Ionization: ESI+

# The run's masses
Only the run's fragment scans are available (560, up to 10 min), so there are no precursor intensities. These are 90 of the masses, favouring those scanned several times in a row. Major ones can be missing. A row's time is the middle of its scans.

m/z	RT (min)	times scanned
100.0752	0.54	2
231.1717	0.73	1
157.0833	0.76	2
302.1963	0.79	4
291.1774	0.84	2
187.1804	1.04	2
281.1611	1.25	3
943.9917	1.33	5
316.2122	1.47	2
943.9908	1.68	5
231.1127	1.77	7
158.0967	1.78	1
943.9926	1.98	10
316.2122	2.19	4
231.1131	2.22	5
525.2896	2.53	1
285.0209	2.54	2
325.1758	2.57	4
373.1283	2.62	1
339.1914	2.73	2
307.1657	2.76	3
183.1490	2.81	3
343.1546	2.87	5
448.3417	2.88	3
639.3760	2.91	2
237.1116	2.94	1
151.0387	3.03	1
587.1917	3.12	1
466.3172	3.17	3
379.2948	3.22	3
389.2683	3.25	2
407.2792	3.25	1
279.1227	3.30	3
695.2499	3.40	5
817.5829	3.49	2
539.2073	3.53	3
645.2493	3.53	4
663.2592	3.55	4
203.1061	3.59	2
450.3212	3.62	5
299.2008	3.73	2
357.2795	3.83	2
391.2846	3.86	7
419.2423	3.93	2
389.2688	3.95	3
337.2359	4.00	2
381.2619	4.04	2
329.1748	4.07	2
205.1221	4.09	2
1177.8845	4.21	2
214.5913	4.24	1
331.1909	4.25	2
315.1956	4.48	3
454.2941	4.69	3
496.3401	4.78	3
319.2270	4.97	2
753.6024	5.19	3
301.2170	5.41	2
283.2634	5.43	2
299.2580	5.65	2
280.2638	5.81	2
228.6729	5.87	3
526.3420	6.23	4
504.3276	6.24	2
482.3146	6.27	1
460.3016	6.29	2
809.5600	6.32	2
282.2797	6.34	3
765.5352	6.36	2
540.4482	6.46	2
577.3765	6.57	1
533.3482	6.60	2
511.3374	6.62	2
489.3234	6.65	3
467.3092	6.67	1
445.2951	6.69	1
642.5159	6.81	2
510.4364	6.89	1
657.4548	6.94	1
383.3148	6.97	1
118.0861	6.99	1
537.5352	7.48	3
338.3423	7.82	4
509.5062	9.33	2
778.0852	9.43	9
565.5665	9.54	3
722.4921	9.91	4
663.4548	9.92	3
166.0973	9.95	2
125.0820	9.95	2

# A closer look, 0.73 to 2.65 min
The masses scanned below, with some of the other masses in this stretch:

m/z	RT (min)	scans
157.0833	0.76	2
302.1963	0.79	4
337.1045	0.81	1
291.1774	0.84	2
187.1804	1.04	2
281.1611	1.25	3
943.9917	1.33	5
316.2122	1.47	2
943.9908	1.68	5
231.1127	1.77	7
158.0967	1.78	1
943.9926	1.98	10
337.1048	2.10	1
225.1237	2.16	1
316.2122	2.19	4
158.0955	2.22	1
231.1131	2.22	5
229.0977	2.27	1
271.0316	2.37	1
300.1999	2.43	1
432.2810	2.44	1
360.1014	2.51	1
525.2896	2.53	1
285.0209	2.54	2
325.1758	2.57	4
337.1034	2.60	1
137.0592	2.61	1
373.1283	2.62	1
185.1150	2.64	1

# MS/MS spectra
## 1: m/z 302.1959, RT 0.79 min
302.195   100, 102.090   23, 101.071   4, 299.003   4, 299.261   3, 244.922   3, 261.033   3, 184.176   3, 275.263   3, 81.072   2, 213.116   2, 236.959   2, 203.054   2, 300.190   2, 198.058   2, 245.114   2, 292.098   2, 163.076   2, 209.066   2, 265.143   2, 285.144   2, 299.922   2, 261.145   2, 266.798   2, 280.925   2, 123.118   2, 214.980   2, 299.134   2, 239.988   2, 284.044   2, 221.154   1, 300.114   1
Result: Ion formula probably C15H28NO5+. A better scan would help confirm this.

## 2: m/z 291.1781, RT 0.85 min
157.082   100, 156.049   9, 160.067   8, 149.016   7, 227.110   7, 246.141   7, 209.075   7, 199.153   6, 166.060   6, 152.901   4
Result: Ion formula probably C12H28NaO6+. Another ion of the same compound would help confirm this. Some main peaks are unassigned, so the spectrum may be mixed.

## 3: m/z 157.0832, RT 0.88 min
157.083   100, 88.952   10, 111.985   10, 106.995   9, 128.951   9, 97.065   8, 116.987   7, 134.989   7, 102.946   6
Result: Ion formula probably C6H14NaO3+. Another ion of the same compound would help confirm this.

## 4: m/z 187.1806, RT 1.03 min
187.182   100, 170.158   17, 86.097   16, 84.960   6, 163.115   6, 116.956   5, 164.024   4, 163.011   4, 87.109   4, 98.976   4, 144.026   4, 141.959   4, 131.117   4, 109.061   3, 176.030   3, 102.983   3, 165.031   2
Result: The ion is C10H23N2O+. A better scan would help confirm this.

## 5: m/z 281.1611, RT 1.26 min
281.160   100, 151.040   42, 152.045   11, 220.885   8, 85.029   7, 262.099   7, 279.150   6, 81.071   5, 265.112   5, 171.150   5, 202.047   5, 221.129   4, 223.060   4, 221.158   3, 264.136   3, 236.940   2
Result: Ion C13H21N4O3+, likely [M+H]+ of C13H20N4O3; structure open. A better scan would help confirm this. Confidence 0.92.
Peak assignments: 281.160 = C13H21N4O3+ (precursor); 221.129 = C12H17N2O2+ (CH4N2O lost); 171.150 = C9H19N2O+; 151.040 = C8H7O3+; 85.029 = C4H5O2+; 81.071 = C6H9+

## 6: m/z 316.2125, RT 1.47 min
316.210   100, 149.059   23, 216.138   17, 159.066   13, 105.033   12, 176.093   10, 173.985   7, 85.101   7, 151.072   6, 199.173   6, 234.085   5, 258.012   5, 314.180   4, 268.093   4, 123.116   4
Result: [M+H]+ of C16H29NO5; best candidate, uncertain: COC(=O)CCC(=O)OCCN1C(C)(C)CC(O)CC1(C)C. A better scan would help confirm this. Confidence 0.53.
Chance of each structure for C16H29NO5 [M+H]+: COC(=O)CCC(=O)OCCN1C(C)(C)CC(O)CC1(C)C 0.53; other 0.47
Peak assignments: 316.210 = C16H30NO5+ (precursor); 216.138 = C14H18NO+; 159.066 = C7H11O4+; 149.059 = C9H9O2+; 105.033 = C7H5O+; 85.101 = C6H13+

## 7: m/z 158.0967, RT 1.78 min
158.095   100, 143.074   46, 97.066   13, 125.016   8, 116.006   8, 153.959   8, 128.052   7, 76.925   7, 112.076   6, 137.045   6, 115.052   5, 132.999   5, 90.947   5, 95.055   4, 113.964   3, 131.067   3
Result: Ion formula probably C11H12N+. May be an in-source fragment.

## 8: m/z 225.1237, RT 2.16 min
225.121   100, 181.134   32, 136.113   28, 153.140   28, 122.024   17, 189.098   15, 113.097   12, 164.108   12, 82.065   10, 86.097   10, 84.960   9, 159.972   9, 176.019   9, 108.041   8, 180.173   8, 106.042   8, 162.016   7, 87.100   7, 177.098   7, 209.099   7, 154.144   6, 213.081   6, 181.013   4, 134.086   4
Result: Losses from the precursor: CO2 to 181.134. By mass alone: 164.108 C10H14NO+, 153.140 C9H17N2+, 136.113 C9H14N+, 113.097 C7H13O+, 86.097 C5H12N+, 82.065 C5H8N+. Possible markers: 86.097 (leucine or isoleucine immonium). Tentative formulas, best first: C11H17N2O3+ 0.35.

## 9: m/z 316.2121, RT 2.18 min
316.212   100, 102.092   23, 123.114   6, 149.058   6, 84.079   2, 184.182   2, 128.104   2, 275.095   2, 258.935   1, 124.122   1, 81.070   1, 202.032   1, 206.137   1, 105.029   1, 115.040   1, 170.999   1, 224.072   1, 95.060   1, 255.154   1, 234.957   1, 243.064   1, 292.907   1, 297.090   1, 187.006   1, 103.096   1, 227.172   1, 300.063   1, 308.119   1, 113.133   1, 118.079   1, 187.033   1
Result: Ion C16H30NO5+, likely [M+H]+ of C16H29NO5; structure open. A better scan would help confirm this. Confidence 0.85.
Chance of each structure for C16H29NO5 [M+H]+: COC(=O)CCC(=O)OCCN1C(C)(C)CC(O)CC1(C)C 0.09; CC1(C)CC(OC(=O)CCCC(=O)O)CC(C)(C)N1CCO (in silico) 0.03; other 0.88
Peak assignments: 316.212 = C16H30NO5+ (precursor); 115.040 = C5H7O3+; 102.092 = C5H12NO+; 81.070 = C6H9+

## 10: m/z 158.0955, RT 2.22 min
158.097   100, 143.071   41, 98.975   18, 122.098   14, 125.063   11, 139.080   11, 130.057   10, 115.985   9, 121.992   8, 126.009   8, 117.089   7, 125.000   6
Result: Ion formula probably C11H12N+. May be an in-source fragment.

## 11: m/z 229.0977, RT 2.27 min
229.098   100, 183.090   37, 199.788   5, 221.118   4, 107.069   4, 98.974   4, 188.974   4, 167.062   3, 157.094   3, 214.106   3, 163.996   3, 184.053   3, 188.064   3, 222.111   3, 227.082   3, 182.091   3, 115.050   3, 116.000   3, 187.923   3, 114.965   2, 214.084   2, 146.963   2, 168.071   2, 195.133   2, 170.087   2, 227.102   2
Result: The ion is C13H13N2O2+. A better scan would help confirm this.

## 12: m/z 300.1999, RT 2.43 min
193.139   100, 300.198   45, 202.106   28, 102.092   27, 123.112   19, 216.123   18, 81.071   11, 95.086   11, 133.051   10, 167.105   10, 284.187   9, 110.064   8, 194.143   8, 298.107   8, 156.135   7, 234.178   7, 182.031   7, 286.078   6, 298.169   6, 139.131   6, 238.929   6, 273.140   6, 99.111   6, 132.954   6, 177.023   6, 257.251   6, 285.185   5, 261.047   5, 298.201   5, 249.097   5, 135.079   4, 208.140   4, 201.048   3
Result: Ion formula probably C12H30NO7+. This spectrum alone may not be enough to confirm it.

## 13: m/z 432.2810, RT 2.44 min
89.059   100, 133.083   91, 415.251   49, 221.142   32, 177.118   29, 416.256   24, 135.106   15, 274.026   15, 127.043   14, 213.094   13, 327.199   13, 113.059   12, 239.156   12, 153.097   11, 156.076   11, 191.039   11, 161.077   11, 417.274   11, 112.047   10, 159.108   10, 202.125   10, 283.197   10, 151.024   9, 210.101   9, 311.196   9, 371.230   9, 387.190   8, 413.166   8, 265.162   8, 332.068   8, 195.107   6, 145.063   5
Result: Ion formula probably C18H42NO10+. A better scan would help confirm this. Some main peaks are unassigned, so the spectrum may be mixed.

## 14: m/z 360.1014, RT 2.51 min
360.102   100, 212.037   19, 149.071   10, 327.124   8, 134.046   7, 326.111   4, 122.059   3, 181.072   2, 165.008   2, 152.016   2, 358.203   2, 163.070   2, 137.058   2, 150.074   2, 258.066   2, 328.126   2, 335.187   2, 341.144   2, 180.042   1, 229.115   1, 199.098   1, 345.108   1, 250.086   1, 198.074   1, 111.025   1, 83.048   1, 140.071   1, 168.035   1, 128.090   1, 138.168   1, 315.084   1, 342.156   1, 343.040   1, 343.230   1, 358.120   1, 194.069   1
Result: Likely Omeprazole sulfide 5-carboxylic acid, COc1ccc2nc(SCc3ncc(C(=O)O)c(OC)c3C)[nH]c2c1 (C17H17N3O4S, [M+H]+). Confidence 0.74. Likely class: Benzimidazoles.
Chance of each structure for C17H17N3O4S [M+H]+: Omeprazole sulfide 5-carboxylic acid, COc1ccc2nc(SCc3ncc(C(=O)O)c(OC)c3C)[nH]c2c1 0.74; COC(=O)c1c[nH]c(CSc2nc3ccc(OC)cc3[nH]2)c(C)c1=O (in silico) 0.03; other 0.23
Peak assignments: 360.102 = C17H18N3O4S+ (precursor); 326.111 = C17H16N3O4+ (H2S lost); 212.037 = C9H10NO3S+; 181.072 = C9H11NO3+•; 152.016 = C7H6NOS+; 149.071 = C8H9N2O+; 140.071 = C7H10NO2+; 122.059 = C7H8NO+; 111.025 = C6H7S+

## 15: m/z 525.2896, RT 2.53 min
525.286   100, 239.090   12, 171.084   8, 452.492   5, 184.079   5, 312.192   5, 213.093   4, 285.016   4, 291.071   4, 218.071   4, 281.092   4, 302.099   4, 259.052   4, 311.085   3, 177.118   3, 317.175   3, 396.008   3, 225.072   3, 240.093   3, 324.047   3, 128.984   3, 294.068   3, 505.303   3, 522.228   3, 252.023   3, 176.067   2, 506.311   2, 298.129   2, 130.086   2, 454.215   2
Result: The ion is C22H46NaO12+. Another ion of the same compound would help confirm this.

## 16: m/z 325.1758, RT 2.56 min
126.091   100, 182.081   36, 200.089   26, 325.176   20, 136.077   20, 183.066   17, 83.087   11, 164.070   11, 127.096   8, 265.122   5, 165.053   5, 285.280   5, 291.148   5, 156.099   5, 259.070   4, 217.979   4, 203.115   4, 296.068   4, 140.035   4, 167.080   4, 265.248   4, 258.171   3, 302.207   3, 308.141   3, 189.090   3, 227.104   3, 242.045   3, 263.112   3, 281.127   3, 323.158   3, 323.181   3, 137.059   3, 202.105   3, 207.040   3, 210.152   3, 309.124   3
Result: Ion C16H25N2O5+, likely [M+H]+ of C16H24N2O5; structure open. A better scan would help confirm this. Confidence 0.71.
Peak assignments: 325.176 = C16H25N2O5+ (precursor); 183.066 = C9H11O4+; 182.081 = C9H12NO3+; 164.070 = C9H10NO2+; 126.091 = C7H12NO+

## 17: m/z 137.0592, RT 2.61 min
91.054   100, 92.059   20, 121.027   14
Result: Ion C8H9O2+, likely [M+H]+ of C8H8O2; structure open. Confidence 0.83.
Chance of each structure for C8H8O2 [M+H]+: Phenylacetic acid, O=C(O)Cc1ccccc1 0.27; other 0.73
Peak assignments: 121.027 = C7H5O2+ (CH4 lost); 91.054 = C7H7+ (CH2O2 lost)

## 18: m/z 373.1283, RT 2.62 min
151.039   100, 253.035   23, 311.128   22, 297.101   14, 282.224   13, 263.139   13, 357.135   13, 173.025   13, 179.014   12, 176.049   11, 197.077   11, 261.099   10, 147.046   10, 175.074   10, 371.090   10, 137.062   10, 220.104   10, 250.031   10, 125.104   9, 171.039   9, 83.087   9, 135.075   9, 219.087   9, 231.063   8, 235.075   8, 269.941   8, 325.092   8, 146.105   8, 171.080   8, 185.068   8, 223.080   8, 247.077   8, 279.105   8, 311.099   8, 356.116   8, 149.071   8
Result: Ion C20H21O7+, likely [M+H]+ of C20H20O7; structure open. Confidence 0.77.
Peak assignments: 311.128 = C19H19O4+ (CH2O3 lost); 253.035 = C11H9O7+; 247.077 = C17H11O2+; 235.075 = C16H11O2+; 223.080 = C8H15O7+; 219.087 = C9H15O6+; 171.080 = C12H11O+; 151.039 = C8H7O3+

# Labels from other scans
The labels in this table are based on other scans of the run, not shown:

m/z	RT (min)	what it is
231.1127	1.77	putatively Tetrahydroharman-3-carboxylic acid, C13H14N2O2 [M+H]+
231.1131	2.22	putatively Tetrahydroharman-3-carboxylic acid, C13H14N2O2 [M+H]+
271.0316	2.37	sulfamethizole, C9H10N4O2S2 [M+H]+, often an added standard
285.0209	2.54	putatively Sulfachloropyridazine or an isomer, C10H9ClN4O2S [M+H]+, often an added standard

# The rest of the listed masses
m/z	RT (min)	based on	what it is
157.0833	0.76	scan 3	tentatively C6H14NaO3+
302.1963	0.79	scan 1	tentatively C15H28NO5+
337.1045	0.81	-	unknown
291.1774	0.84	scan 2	tentatively C12H28NaO6+ (the spectrum may be mixed)
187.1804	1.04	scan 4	probably C10H23N2O+
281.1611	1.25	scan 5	probably C13H20N4O3 [M+H]+
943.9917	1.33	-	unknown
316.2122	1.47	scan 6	tentatively COC(=O)CCC(=O)OCCN1C(C)(C)CC(O)CC1(C)C, C16H29NO5 [M+H]+, usually a lab contaminant
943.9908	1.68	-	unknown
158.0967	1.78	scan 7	tentatively C11H12N+
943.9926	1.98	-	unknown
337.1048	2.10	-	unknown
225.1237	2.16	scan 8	unknown
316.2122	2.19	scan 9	probably C16H29NO5 [M+H]+
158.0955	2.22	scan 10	tentatively C11H12N+
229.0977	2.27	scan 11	probably C13H13N2O2+
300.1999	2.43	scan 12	tentatively C12H30NO7+
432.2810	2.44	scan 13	tentatively C18H42NO10+ (the spectrum may be mixed)
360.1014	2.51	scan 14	likely Omeprazole sulfide 5-carboxylic acid, C17H17N3O4S [M+H]+
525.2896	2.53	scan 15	probably C22H46NaO12+
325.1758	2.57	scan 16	probably C16H24N2O5 [M+H]+
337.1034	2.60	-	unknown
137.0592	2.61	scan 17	probably C8H8O2 [M+H]+
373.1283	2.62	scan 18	probably C20H20O7 [M+H]+
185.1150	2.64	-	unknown